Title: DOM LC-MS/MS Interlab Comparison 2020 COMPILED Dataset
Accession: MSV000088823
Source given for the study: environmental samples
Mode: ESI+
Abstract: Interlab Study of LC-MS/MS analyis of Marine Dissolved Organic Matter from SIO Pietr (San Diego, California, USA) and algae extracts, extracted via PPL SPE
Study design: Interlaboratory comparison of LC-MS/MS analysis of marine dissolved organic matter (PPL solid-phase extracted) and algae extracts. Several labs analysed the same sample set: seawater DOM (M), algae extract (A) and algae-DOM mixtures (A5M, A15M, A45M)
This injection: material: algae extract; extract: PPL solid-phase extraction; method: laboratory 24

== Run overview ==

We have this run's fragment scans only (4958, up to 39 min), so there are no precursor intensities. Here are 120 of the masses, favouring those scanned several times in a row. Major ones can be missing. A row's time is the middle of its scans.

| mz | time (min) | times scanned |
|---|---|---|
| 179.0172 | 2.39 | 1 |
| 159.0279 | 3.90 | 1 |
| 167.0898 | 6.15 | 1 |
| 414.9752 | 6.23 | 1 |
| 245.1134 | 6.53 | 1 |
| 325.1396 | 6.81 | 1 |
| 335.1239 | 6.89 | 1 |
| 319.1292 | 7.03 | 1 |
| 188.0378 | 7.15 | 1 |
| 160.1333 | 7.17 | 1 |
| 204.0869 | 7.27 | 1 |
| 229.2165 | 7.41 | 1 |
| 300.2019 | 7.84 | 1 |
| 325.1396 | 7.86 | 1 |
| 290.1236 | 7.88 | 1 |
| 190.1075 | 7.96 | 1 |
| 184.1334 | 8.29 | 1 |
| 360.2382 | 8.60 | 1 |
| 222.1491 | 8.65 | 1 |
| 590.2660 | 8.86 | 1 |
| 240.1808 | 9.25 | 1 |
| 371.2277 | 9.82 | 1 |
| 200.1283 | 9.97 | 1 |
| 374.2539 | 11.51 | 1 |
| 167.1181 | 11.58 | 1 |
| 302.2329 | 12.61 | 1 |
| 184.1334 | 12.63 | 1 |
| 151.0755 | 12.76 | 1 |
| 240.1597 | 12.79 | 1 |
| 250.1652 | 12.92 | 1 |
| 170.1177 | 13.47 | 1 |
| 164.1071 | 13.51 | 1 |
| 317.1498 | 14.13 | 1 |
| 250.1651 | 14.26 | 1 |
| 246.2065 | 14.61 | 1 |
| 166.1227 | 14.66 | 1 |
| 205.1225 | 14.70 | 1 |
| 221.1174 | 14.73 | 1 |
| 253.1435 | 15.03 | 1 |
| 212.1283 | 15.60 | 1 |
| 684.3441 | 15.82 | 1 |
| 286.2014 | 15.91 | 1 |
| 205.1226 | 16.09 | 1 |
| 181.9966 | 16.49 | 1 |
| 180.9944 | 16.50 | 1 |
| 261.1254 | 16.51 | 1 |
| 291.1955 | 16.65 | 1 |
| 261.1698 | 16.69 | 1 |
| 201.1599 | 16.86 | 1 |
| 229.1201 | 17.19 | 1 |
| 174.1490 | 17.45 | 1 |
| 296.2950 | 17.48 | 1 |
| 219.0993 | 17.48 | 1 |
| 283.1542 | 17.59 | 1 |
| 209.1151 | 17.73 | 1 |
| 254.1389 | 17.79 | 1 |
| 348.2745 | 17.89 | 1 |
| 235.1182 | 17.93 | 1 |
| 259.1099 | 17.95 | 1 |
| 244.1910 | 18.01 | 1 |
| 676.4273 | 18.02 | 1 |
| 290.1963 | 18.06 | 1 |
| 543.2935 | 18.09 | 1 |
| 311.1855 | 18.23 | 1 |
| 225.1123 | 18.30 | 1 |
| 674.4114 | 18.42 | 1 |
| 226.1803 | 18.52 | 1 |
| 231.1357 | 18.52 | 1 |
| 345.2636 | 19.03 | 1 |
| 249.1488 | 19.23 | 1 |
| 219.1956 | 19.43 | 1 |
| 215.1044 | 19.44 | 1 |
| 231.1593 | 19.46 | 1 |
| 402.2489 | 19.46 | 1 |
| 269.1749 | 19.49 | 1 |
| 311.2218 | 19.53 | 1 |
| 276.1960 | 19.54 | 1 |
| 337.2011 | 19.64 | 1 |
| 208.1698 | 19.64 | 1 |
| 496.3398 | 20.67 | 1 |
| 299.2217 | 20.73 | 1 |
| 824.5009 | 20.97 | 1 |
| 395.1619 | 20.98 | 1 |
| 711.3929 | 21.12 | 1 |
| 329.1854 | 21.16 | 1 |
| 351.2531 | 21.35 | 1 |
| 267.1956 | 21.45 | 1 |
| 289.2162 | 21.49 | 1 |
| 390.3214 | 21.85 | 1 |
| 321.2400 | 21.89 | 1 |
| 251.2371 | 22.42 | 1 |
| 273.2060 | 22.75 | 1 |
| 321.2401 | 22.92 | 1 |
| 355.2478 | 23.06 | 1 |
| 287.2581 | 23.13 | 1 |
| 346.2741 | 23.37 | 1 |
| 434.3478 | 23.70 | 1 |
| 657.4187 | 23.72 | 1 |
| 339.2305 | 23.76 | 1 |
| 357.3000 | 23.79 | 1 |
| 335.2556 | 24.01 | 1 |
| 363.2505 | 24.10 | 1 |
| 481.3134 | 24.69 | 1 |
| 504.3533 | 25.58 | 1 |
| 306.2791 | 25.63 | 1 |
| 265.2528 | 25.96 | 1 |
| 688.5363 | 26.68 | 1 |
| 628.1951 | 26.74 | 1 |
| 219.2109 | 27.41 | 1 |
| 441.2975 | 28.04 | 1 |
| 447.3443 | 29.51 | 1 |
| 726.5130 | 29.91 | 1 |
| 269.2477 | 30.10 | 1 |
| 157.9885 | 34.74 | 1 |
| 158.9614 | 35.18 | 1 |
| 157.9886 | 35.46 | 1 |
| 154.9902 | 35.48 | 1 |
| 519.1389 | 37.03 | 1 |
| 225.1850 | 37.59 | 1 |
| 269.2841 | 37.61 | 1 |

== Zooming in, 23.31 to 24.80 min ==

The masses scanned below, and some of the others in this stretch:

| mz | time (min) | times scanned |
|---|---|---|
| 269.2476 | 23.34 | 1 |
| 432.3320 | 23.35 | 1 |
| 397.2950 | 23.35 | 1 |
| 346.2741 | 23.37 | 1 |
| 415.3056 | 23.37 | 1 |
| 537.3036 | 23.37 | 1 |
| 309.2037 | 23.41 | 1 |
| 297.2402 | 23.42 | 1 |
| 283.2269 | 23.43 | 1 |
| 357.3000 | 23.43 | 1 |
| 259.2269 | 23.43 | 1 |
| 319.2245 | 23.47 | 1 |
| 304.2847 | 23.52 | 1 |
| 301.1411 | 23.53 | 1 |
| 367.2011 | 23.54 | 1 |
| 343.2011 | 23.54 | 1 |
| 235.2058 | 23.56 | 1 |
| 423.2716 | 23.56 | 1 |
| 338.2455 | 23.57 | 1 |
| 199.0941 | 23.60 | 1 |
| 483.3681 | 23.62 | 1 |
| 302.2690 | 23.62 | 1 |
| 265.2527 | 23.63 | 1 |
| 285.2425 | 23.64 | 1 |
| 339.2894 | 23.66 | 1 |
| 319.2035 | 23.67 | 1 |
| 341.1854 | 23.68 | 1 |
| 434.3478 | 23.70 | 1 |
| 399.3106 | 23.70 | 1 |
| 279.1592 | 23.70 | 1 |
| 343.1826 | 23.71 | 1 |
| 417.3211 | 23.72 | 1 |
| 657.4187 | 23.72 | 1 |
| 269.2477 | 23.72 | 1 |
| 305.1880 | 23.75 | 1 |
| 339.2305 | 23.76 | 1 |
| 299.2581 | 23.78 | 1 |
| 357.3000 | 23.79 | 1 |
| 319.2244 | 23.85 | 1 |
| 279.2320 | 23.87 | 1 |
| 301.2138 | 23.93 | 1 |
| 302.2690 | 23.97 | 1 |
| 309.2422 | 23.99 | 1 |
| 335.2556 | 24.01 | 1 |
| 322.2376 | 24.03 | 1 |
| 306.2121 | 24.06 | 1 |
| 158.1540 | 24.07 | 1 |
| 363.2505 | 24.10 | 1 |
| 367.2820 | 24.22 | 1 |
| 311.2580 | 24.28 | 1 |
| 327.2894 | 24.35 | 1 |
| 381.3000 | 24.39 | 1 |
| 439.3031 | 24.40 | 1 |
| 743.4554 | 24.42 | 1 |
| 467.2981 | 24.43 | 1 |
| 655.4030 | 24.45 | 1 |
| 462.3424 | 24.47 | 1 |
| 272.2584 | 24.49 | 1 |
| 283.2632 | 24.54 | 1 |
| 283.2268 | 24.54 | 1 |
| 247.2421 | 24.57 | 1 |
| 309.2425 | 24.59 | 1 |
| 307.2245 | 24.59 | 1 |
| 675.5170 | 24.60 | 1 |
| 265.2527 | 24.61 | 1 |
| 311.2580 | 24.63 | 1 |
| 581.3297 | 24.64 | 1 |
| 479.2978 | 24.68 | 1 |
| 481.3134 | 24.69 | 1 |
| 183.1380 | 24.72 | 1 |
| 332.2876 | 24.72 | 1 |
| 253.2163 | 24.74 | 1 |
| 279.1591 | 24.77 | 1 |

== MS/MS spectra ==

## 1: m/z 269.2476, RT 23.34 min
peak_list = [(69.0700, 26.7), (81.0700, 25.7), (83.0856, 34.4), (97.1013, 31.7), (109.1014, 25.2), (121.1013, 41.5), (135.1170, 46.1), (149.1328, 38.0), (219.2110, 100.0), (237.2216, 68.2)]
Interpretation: Ion formula C17H33O2+; adduct and structure open. Likely class: Fatty Acyls.
Fragment ions:
  69.0700: C5H9+
  81.0700: C6H9+ (loss of C11H24O2)
  83.0856: C6H11+ (loss of C11H22O2)
  97.1013: C7H13+ (loss of C10H20O2)
  109.1014: C8H13+ (loss of C9H20O2)
  135.1170: C10H15+
  219.2110: C16H27+
  237.2216: C16H29O+ (loss of CH4O)

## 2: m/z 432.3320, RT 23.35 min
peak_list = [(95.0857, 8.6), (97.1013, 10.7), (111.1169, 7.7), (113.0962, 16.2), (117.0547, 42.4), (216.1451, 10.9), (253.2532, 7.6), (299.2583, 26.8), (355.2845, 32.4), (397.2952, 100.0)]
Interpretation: Tentative composition C23H46NO6+.
Fragment ions:
  95.0857: C7H11+
  97.1013: C7H13+
  111.1169: C8H15+
  113.0962: C7H13O+
  117.0547: C5H9O3+
  253.2532: C17H33O+ (loss of C6H13NO5)
  299.2583: C18H35O3+ (loss of C5H11NO3)
  355.2845: C21H39O4+ (loss of C2H7NO2)
  397.2952: C23H41O5+ (loss of H2O + NH3)

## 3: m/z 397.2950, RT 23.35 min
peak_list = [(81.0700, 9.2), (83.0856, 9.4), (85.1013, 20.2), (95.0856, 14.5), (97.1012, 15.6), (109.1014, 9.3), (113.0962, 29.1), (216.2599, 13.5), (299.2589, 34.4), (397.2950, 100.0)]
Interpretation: Ion formula C23H41O5+; adduct and structure open.
Fragment ions:
  81.0700: C6H9+
  83.0856: C6H11+
  85.1013: C6H13+
  95.0856: C7H11+
  97.1012: C7H13+
  109.1014: C8H13+
  113.0962: C7H13O+
  299.2589: C18H35O3+ (loss of C5H6O2)
  397.2950: C23H41O5+ (precursor)

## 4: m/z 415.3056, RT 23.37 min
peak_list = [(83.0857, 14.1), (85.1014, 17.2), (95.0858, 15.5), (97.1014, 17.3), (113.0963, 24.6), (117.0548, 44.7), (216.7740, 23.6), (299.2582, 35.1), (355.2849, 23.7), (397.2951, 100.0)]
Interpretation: Likely formula C23H42O6 ([M+H]+, ion C23H43O6+).
Fragment ions:
  83.0857: C6H11+
  85.1014: C6H13+
  95.0858: C7H11+
  97.1014: C7H13+
  113.0963: C7H13O+
  117.0548: C5H9O3+
  299.2582: C18H35O3+ (loss of C5H8O3)
  355.2849: C21H39O4+ (loss of C2H4O2)
  397.2951: C23H41O5+ (loss of H2O)

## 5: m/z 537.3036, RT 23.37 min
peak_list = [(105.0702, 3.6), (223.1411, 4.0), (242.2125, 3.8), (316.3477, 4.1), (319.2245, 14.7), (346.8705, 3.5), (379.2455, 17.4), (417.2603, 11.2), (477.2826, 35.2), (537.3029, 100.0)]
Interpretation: Likely formula C27H46O9 ([M+Na]+, ion C27H46NaO9+).
Fragment ions:
  105.0702: C8H9+
  319.2245: C18H32NaO3+
  379.2455: C20H36NaO5+ (loss of C7H10O4)
  477.2826: C25H42NaO7+ (loss of C2H4O2)
  537.3029: C27H46NaO9+ (precursor)

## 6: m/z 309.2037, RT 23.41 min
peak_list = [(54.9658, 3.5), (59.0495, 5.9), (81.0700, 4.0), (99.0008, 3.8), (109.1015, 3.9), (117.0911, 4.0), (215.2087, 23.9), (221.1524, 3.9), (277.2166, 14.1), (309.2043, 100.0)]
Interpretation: Ion formula C16H30NaO4+; adduct and structure open. This ion alone may not settle the call.

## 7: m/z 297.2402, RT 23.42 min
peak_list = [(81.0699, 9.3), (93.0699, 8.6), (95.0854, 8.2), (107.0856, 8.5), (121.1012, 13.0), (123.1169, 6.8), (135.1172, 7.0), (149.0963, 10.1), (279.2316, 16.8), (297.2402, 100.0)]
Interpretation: Ion formula C16H34NaO3+; adduct and structure open. Likely class: Organooxygen compounds. This ion alone may not settle the call.
Fragment ions:
  81.0699: C6H9+
  93.0699: C7H9+
  95.0854: C7H11+
  107.0856: C8H11+
  123.1169: C9H15+
  135.1172: C10H15+
  297.2402: C16H34NaO3+ (precursor)

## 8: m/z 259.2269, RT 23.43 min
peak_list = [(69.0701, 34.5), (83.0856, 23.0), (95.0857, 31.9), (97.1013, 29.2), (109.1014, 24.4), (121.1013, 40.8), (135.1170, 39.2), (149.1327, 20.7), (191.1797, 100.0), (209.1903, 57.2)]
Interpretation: Likely formula C15H30O3 ([M+H]+, ion C15H31O3+). Likely class: Fatty Acyls.
Fragment ions:
  69.0701: C5H9+ (loss of C10H22O3)
  83.0856: C6H11+ (loss of C9H20O3)
  95.0857: C7H11+
  97.1013: C7H13+ (loss of C8H18O3)
  109.1014: C8H13+
  135.1170: C10H15+
  191.1797: C14H23+
  209.1903: C14H25O+

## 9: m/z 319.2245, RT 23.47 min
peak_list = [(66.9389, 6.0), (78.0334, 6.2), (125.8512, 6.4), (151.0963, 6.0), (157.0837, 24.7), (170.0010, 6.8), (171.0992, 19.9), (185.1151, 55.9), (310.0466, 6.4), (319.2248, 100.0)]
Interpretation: Ion formula C18H32NaO3+; adduct and structure open. This ion alone may not settle the call.
Fragment ions:
  157.0837: C6H14NaO3+ (loss of C12H18)
  171.0992: C7H16NaO3+ (loss of C11H16)
  185.1151: C8H18NaO3+ (loss of C10H14)
  319.2248: C18H32NaO3+ (precursor)

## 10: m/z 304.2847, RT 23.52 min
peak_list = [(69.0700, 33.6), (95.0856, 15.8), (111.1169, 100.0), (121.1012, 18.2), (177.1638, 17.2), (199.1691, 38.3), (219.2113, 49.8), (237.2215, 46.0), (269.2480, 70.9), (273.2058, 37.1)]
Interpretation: Likely formula C17H34O3 ([M+NH4]+, ion C17H38NO3+).
Fragment ions:
  69.0700: C5H9+
  95.0856: C7H11+
  111.1169: C8H15+
  219.2113: C16H27+
  237.2215: C16H29O+
  269.2480: C17H33O2+ (loss of H2O + NH3)

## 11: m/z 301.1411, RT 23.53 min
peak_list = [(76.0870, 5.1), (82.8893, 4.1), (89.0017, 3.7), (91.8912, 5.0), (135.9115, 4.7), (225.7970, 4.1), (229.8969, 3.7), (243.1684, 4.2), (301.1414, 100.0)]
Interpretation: Ion formula C16H22NaO4+; adduct and structure open. This ion alone may not settle the call.

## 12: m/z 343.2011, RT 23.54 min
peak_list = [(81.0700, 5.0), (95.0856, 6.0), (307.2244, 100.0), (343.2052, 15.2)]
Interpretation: Losses from the precursor: HCl to 307.2244. Low-mass fragments fit 95.0856 C7H11+, 81.0700 C6H9+.

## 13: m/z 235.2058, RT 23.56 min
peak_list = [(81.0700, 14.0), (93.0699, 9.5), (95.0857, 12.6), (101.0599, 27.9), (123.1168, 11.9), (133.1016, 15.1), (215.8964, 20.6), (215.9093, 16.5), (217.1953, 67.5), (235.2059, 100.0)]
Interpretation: Ion formula C16H27O+; adduct and structure open.
Fragment ions:
  81.0700: C6H9+ (loss of C10H18O)
  93.0699: C7H9+ (loss of C9H18O)
  95.0857: C7H11+ (loss of C9H16O)
  123.1168: C9H15+ (loss of C7H12O)
  133.1016: C10H13+ (loss of C6H14O)
  217.1953: C16H25+ (loss of H2O)
  235.2059: C16H27O+ (precursor)

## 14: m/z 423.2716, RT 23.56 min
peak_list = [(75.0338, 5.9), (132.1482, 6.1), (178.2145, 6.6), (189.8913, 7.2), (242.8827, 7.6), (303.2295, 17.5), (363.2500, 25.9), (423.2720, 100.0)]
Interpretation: Tentative composition C22H40NaO6+.
Fragment ions:
  303.2295: C18H32NaO2+ (loss of C4H8O4)
  363.2500: C20H36NaO4+ (loss of C2H4O2)
  423.2720: C22H40NaO6+ (precursor)
Structure candidates for C22H40O6 [M+Na]+, most likely first:
  10% methyl 8-[5-(2-acetyloxyoctyl)-1,3-dioxolan-4-yl]octanoate, CCCCCCC(CC1OCOC1CCCCCCCC(=O)OC)OC(C)=O
  90% none of these

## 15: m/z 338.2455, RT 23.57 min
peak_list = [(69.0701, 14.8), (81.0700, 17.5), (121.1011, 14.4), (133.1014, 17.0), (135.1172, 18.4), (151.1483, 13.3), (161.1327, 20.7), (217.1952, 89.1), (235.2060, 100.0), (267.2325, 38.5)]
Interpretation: Low-mass fragments fit 161.1327 C12H17+, 151.1483 C11H19+, 135.1172 C10H15+, 133.1014 C10H13+, 81.0700 C6H9+, 69.0701 C5H9+.

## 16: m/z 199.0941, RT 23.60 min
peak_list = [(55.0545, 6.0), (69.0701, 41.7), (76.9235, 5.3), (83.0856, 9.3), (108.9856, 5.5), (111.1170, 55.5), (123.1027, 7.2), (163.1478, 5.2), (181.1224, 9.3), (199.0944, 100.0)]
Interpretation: Tentative composition C8H16NaO4+.
Fragment ions:
  55.0545: C4H7+ (loss of C4H9NaO4)
  69.0701: C5H9+ (loss of C3H7NaO4)
  83.0856: C6H11+ (loss of C2H5NaO4)
  199.0944: C8H16NaO4+ (precursor)

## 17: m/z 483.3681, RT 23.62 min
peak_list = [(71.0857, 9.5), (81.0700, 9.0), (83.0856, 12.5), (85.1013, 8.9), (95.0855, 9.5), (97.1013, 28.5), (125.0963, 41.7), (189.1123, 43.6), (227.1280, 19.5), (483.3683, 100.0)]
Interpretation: Candidate ion formulas, none certain: C28H51O6+, score 0.79. Top candidate: [M+H]+ of C28H50O6. Under C28H51O6+: assigned ions: 227.1280 C12H19O4+, 189.1123 C9H17O4+, 125.0963 C8H13O+, 97.1013 C7H13+, 95.0855 C7H11+, 85.1013 C6H13+, 83.0856 C6H11+, 81.0700 C6H9+, 71.0857 C5H11+.

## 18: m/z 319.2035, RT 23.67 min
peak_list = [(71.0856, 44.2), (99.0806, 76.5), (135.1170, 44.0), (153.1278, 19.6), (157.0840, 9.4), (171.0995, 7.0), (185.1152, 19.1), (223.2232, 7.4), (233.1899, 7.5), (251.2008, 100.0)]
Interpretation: Low-mass fragments fit 153.1278 C10H17O+, 135.1170 C10H15+, 99.0806 C6H11O+, 71.0856 C5H11+. Candidate ion formulas, none certain: C16H32O4P+, score 0.43.

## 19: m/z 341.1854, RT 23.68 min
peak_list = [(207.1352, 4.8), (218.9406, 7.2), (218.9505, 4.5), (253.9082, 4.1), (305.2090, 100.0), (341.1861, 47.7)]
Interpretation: Losses from the precursor: HCl to 305.2090.

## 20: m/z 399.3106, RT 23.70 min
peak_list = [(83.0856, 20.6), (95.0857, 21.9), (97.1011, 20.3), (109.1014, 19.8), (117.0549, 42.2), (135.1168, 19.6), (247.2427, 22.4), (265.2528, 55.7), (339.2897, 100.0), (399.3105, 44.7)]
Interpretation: Tentative composition C23H43O5+.
Fragment ions:
  83.0856: C6H11+
  95.0857: C7H11+
  97.1011: C7H13+
  109.1014: C8H13+
  117.0549: C5H9O3+
  135.1168: C10H15+
  247.2427: C18H31+ (loss of C5H12O5)
  265.2528: C18H33O+ (loss of C5H10O4)
  339.2897: C21H39O3+ (loss of C2H4O2)
  399.3105: C23H43O5+ (precursor)

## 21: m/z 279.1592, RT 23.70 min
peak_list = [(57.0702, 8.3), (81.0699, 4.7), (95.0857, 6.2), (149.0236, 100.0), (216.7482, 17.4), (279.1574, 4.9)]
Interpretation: Likely formula C16H22O4 ([M+H]+, ion C16H23O4+). Likely class: Benzene and substituted derivatives.
Fragment ions:
  57.0702: C4H9+
  81.0699: C6H9+ (loss of C10H14O4)
  95.0857: C7H11+ (loss of C9H12O4)
  149.0236: C8H5O3+ (loss of C8H18O)
  279.1574: C16H23O4+ (precursor)

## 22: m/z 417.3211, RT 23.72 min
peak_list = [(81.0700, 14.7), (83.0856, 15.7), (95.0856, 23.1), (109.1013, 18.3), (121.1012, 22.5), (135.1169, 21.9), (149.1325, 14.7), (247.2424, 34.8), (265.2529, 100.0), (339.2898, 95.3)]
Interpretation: Likely formula C23H44O6 ([M+H]+, ion C23H45O6+).
Fragment ions:
  81.0700: C6H9+
  83.0856: C6H11+
  95.0856: C7H11+
  109.1013: C8H13+
  135.1169: C10H15+
  149.1325: C11H17+
  265.2529: C18H33O+ (loss of C5H12O5)
  339.2898: C21H39O3+ (loss of C2H6O3)

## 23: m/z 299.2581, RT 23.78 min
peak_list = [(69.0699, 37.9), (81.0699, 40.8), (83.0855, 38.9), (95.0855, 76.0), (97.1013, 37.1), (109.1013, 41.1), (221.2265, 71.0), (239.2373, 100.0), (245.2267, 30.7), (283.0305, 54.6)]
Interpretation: Ion formula C18H35O3+; adduct and structure open. A better scan would help confirm this.
Fragment ions:
  69.0699: C5H9+
  81.0699: C6H9+
  83.0855: C6H11+
  95.0855: C7H11+
  97.1013: C7H13+
  109.1013: C8H13+ (loss of C10H22O3)
  221.2265: C16H29+ (loss of C2H6O3)
  239.2373: C16H31O+ (loss of C2H4O2)
  245.2267: C18H29+ (loss of 3 H2O)

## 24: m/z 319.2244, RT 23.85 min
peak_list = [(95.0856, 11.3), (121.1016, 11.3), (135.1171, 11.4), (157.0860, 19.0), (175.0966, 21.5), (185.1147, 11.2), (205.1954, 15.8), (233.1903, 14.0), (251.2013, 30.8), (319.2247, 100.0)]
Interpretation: Low-mass fragments fit 157.0860 C8H13O3+, 135.1171 C10H15+, 95.0856 C7H11+.

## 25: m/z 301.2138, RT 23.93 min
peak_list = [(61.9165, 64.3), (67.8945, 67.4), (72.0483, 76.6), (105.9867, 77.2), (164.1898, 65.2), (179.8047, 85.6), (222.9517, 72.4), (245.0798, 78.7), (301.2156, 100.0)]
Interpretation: Ion formula C18H30NaO2+; adduct and structure open. This ion alone may not settle the call.

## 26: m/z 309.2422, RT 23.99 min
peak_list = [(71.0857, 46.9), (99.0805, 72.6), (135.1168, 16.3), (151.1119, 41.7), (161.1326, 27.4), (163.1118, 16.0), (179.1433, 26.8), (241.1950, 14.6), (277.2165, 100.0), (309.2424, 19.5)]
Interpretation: Probably FA 18:3;O methyl ester, C19H32O3, as [M+H]+.
Fragment ions:
  71.0857: C5H11+
  99.0805: C6H11O+
  135.1168: C10H15+ (loss of C9H18O3)
  151.1119: C10H15O+ (loss of C9H18O2)
  161.1326: C12H17+ (loss of C7H16O3)
  163.1118: C11H15O+ (loss of C8H18O2)
  179.1433: C12H19O+ (loss of C7H14O2)
  241.1950: C18H25+
  277.2165: C18H29O2+ (loss of CH4O)
  309.2424: C19H33O3+ (precursor)

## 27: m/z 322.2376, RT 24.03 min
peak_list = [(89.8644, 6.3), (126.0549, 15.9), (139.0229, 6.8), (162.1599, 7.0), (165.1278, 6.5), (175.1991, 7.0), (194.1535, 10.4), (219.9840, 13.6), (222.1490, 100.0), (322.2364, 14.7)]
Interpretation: Likely formula C19H31NO3 ([M+H]+, ion C19H32NO3+).
Fragment ions:
  126.0549: C6H8NO2+ (loss of C13H24O)
  165.1278: C11H17O+ (loss of C8H15NO2)
  194.1535: C12H20NO+ (loss of C7H12O2)
  222.1490: C13H20NO2+ (loss of C6H12O)
  322.2364: C19H32NO3+ (precursor)

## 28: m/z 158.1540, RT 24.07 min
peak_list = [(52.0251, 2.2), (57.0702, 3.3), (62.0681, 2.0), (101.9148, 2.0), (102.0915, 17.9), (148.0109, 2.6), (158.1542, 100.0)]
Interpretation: Likely formula C9H19NO ([M+H]+, ion C9H20NO+).
Fragment ions:
  57.0702: C4H9+ (loss of C5H11NO)
  102.0915: C5H12NO+ (loss of C4H8)
  158.1542: C9H20NO+ (precursor)
Structure candidates for C9H19NO [M+H]+, most likely first:
  27% N,N-dibutylformamide, CCCCN(C=O)CCCC
  4% N-tert-butyl-2,2-dimethylpropanamide, CC(C)(C)NC(=O)C(C)(C)C
  69% none of these

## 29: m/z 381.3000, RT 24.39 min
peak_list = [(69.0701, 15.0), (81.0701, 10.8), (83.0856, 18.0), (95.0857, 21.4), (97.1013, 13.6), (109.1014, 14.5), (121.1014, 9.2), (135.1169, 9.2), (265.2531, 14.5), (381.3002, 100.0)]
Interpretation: Ion formula C23H41O4+; adduct and structure open. Likely class: Glycerolipids.
Fragment ions:
  69.0701: C5H9+
  81.0701: C6H9+
  83.0856: C6H11+
  95.0857: C7H11+
  97.1013: C7H13+
  109.1014: C8H13+
  135.1169: C10H15+
  265.2531: C18H33O+ (loss of C5H8O3)
  381.3002: C23H41O4+ (precursor)

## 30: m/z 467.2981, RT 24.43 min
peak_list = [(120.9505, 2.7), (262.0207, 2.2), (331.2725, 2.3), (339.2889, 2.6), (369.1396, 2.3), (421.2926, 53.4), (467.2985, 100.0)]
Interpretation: Tentative composition C24H44NaO7+.
Fragment ions:
  339.2889: C21H39O3+ (loss of C3H5NaO4)
  421.2926: C23H42NaO5+ (loss of CH2O2)
  467.2985: C24H44NaO7+ (precursor)

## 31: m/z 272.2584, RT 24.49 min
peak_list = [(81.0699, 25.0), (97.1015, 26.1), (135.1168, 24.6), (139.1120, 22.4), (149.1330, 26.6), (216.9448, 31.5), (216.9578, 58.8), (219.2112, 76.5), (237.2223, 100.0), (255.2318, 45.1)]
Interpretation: Ion formula C16H34NO2+; adduct and structure open.
Fragment ions:
  81.0699: C6H9+
  97.1015: C7H13+ (loss of C9H21NO2)
  135.1168: C10H15+
  139.1120: C9H15O+
  149.1330: C11H17+
  219.2112: C16H27+ (loss of 2 H2O + NH3)
  237.2223: C16H29O+ (loss of H2O + NH3)
  255.2318: C16H31O2+ (loss of NH3)

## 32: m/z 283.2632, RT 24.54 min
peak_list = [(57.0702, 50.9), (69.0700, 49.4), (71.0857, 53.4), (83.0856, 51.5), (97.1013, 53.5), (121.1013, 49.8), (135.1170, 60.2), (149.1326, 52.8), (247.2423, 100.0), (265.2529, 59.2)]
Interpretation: Ion formula C18H35O2+; adduct and structure open.
Fragment ions:
  57.0702: C4H9+
  69.0700: C5H9+
  71.0857: C5H11+
  83.0856: C6H11+
  97.1013: C7H13+ (loss of C11H22O2)
  135.1170: C10H15+
  149.1326: C11H17+
  247.2423: C18H31+ (loss of 2 H2O)
  265.2529: C18H33O+ (loss of H2O)

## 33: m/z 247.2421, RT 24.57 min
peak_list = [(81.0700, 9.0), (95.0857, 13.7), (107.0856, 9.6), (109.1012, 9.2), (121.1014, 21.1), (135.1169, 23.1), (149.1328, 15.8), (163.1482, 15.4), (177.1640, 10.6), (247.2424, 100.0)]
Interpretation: Ion formula C18H31+; adduct and structure open.
Fragment ions:
  81.0700: C6H9+ (loss of C12H22)
  95.0857: C7H11+ (loss of C11H20)
  107.0856: C8H11+ (loss of C10H20)
  109.1012: C8H13+ (loss of C10H18)
  135.1169: C10H15+ (loss of C8H16)
  149.1328: C11H17+ (loss of C7H14)
  163.1482: C12H19+ (loss of C6H12)
  177.1640: C13H21+ (loss of C5H10)
  247.2424: C18H31+ (precursor)

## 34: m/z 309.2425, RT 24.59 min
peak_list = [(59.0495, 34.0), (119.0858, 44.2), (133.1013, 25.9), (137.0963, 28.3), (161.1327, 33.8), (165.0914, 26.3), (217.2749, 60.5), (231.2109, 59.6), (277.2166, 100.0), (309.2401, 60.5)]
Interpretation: Ion formula C19H33O3+; adduct and structure open.
Fragment ions:
  59.0495: C3H7O+
  119.0858: C9H11+ (loss of C10H22O3)
  133.1013: C10H13+ (loss of C9H20O3)
  137.0963: C9H13O+ (loss of C10H20O2)
  161.1327: C12H17+ (loss of C7H16O3)
  165.0914: C10H13O2+ (loss of C9H20O)
  231.2109: C17H27+ (loss of C2H6O3)
  277.2166: C18H29O2+ (loss of CH4O)
  309.2401: C19H33O3+ (precursor)

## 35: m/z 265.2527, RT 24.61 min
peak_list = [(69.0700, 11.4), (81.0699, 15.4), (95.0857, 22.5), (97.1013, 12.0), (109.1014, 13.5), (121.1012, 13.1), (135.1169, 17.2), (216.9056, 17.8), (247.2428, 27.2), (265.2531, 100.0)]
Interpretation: Likely formula C18H34O2 ([M+H-H2O]+, ion C18H33O+). Likely class: Fatty Acyls.
Fragment ions:
  69.0700: C5H9+ (loss of C13H24O)
  81.0699: C6H9+ (loss of C12H24O)
  95.0857: C7H11+ (loss of C11H22O)
  97.1013: C7H13+ (loss of C11H20O)
  109.1014: C8H13+ (loss of C10H20O)
  135.1169: C10H15+ (loss of C8H18O)
  247.2428: C18H31+ (loss of H2O)
  265.2531: C18H33O+ (precursor)

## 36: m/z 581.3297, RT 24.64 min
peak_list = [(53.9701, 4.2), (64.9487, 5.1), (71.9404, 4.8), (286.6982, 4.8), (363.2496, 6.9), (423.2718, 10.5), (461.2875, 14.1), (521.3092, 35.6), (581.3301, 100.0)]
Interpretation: Likely formula C29H50O10 ([M+Na]+, ion C29H50NaO10+).
Fragment ions:
  423.2718: C22H40NaO6+ (loss of C7H10O4)
  461.2875: C25H42NaO6+ (loss of C4H8O4)
  521.3092: C27H46NaO8+ (loss of C2H4O2)
  581.3301: C29H50NaO10+ (precursor)

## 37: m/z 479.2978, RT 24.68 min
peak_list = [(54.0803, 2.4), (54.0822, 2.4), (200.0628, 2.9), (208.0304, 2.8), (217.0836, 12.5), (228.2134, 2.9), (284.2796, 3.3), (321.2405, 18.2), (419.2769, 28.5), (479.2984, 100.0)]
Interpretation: Likely formula C25H44O7 ([M+Na]+, ion C25H44NaO7+). A better scan would help confirm this.
Fragment ions:
  217.0836: C11H14NaO3+
  321.2405: C18H34NaO3+ (loss of C7H10O4)
  419.2769: C23H40NaO5+ (loss of C2H4O2)
  479.2984: C25H44NaO7+ (precursor)

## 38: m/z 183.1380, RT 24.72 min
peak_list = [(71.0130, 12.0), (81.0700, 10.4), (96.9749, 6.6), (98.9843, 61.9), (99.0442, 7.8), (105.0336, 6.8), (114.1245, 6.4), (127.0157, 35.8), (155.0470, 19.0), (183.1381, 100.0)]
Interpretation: Tentative composition C11H19O2+. The call may need more than this one scan.

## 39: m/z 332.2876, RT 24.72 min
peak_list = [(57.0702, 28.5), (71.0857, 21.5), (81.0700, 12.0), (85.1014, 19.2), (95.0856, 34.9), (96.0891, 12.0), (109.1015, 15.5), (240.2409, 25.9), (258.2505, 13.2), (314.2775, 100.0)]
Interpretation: Losses from the precursor: H2O to 314.2775. Low-mass fragments fit 109.1015 C8H13+, 95.0856 C7H11+, 85.1014 C6H13+, 81.0700 C6H9+, 71.0857 C5H11+, 57.0702 C4H9+.

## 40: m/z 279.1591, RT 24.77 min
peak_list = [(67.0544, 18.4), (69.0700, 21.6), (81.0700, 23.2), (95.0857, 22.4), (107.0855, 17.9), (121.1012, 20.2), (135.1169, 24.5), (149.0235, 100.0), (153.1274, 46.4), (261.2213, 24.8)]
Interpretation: Likely formula C16H22O4 ([M+H]+, ion C16H23O4+).
Fragment ions:
  67.0544: C5H7+
  69.0700: C5H9+
  81.0700: C6H9+ (loss of C10H14O4)
  95.0857: C7H11+ (loss of C9H12O4)
  107.0855: C8H11+ (loss of C8H12O4)
  135.1169: C10H15+ (loss of C6H8O4)
  149.0235: C8H5O3+ (loss of C8H18O)
  153.1274: C10H17O+ (loss of C6H6O3)
Structure candidates for C16H22O4 [M+H]+, most likely first:
  16% Dibutyl phthalate, CCCCOC(=O)c1ccccc1C(=O)OCCCC
  6% Octyl hydrogen phthalate, CCCCCCCCOC(=O)c1ccccc1C(=O)O
  4% MEHP, CCCCC(CC)COC(=O)c1ccccc1C(=O)O
  74% none of these

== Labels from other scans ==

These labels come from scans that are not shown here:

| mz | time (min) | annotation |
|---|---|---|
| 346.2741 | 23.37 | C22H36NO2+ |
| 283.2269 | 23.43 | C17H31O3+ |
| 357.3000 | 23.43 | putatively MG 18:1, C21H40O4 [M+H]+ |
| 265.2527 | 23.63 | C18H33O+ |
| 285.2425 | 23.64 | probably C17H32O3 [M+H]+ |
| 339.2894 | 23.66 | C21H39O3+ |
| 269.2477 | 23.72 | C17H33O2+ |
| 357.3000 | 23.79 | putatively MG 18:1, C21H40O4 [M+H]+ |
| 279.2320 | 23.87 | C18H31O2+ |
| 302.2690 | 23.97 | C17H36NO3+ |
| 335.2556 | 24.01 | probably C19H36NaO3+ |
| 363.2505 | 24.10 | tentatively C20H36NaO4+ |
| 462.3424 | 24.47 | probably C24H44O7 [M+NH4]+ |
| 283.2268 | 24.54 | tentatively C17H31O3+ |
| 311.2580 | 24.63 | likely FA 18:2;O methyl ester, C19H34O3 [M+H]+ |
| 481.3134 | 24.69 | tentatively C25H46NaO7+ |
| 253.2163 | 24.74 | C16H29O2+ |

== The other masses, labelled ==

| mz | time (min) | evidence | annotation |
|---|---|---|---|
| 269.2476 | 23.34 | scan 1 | C17H33O2+ |
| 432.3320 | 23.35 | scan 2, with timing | probably [M+NH4]+ of the molecule that gives 415.3056 (C23H42O6) |
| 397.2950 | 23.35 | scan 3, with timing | probably [M+H-H2O]+ of the molecule that gives 415.3056 (C23H42O6) |
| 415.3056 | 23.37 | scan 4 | probably C23H42O6 [M+H]+ |
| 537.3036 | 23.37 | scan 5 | probably C27H46O9 [M+Na]+ |
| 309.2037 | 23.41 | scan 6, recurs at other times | probably C16H30NaO4+ (perhaps background, or a peak's tail) |
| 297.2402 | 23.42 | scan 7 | probably C16H34NaO3+ |
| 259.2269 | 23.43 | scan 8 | probably C15H30O3 [M+H]+ |
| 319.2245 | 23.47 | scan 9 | probably C18H32NaO3+ |
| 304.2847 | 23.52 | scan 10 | probably C17H34O3 [M+NH4]+ |
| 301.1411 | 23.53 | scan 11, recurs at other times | probably C16H22NaO4+ (perhaps background, or a peak's tail) |
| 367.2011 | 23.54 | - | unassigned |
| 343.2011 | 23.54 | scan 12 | unassigned |
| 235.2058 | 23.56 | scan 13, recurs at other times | C16H27O+ (perhaps background, or a peak's tail) |
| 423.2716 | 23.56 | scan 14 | tentatively C22H40NaO6+ |
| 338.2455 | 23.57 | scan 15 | unassigned |
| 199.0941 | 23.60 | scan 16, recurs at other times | tentatively C8H16NaO4+ (perhaps background, or a peak's tail) |
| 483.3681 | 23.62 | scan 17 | unassigned |
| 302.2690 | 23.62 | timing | probably [M+NH4]+ of the molecule that gives 285.2425 (C17H32O3) |
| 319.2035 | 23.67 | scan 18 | unassigned |
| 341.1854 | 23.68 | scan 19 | unassigned |
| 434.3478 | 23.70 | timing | probably [M+NH4]+ of the molecule that gives 417.3211 (C23H44O6) |
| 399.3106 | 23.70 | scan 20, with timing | probably [M+H-H2O]+ of the molecule that gives 417.3211 (C23H44O6) |
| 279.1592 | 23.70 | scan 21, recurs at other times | probably C16H22O4 [M+H]+ (perhaps background, or a peak's tail) |
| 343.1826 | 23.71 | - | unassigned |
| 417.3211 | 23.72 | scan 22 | probably C23H44O6 [M+H]+ |
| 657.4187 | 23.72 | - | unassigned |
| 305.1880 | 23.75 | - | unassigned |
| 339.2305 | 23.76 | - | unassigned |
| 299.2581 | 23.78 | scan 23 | probably C18H35O3+ |
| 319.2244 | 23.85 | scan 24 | unassigned |
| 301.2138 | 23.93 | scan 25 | probably C18H30NaO2+ |
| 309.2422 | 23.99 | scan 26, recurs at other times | likely FA 18:3;O methyl ester, C19H32O3 [M+H]+ (perhaps background, or a peak's tail) |
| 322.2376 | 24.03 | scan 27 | probably C19H31NO3 [M+H]+ |
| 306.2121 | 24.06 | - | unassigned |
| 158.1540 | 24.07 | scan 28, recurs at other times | probably C9H19NO [M+H]+ (perhaps background, or a peak's tail) |
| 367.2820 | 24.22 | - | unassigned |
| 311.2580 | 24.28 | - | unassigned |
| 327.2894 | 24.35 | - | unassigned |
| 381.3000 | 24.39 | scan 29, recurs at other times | C23H41O4+ (perhaps background, or a peak's tail) |
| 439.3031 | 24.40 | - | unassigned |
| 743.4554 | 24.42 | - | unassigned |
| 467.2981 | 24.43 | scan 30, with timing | probably [M+Na]+ of the molecule that gives 462.3424 (C24H44O7) |
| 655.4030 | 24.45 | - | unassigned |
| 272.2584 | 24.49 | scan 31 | C16H34NO2+ |
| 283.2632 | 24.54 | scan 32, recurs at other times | C18H35O2+ (perhaps background, or a peak's tail) |
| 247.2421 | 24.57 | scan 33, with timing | probably [M+H-2H2O]+ of the molecule that gives 265.2527 (C18H34O2) |
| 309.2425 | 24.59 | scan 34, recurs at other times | C19H33O3+ (perhaps background, or a peak's tail) |
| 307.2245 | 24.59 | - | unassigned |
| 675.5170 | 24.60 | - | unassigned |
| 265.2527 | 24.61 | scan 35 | probably C18H34O2 [M+H-H2O]+ |
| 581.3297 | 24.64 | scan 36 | probably C29H50O10 [M+Na]+ |
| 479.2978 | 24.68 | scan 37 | probably C25H44O7 [M+Na]+ |
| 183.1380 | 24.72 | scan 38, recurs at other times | tentatively C11H19O2+ (perhaps background, or a peak's tail) |
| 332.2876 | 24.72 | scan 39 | unassigned |
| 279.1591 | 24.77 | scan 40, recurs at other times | probably C16H22O4 [M+H]+ (perhaps background, or a peak's tail) |

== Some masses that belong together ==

- At 23.37 min, 3 masses probably come from one molecule, C23H42O6: 415.3056 [M+H]+, 432.3320 [M+NH4]+ and 397.2950 [M+H-H2O]+.
- At 23.64 min, 2 masses probably come from one molecule, C17H32O3: 285.2425 [M+H]+ and 302.2690 [M+NH4]+.
- At 23.72 min, 3 masses probably come from one molecule, C23H44O6: 417.3211 [M+H]+, 434.3478 [M+NH4]+ and 399.3106 [M+H-H2O]+.
- At 24.47 min, 2 masses probably come from one molecule, C24H44O7: 462.3424 [M+NH4]+ and 467.2981 [M+Na]+.
- At 24.61 min, 2 masses probably come from one molecule, C18H34O2: 265.2527 [M+H-H2O]+ and 247.2421 [M+H-2H2O]+.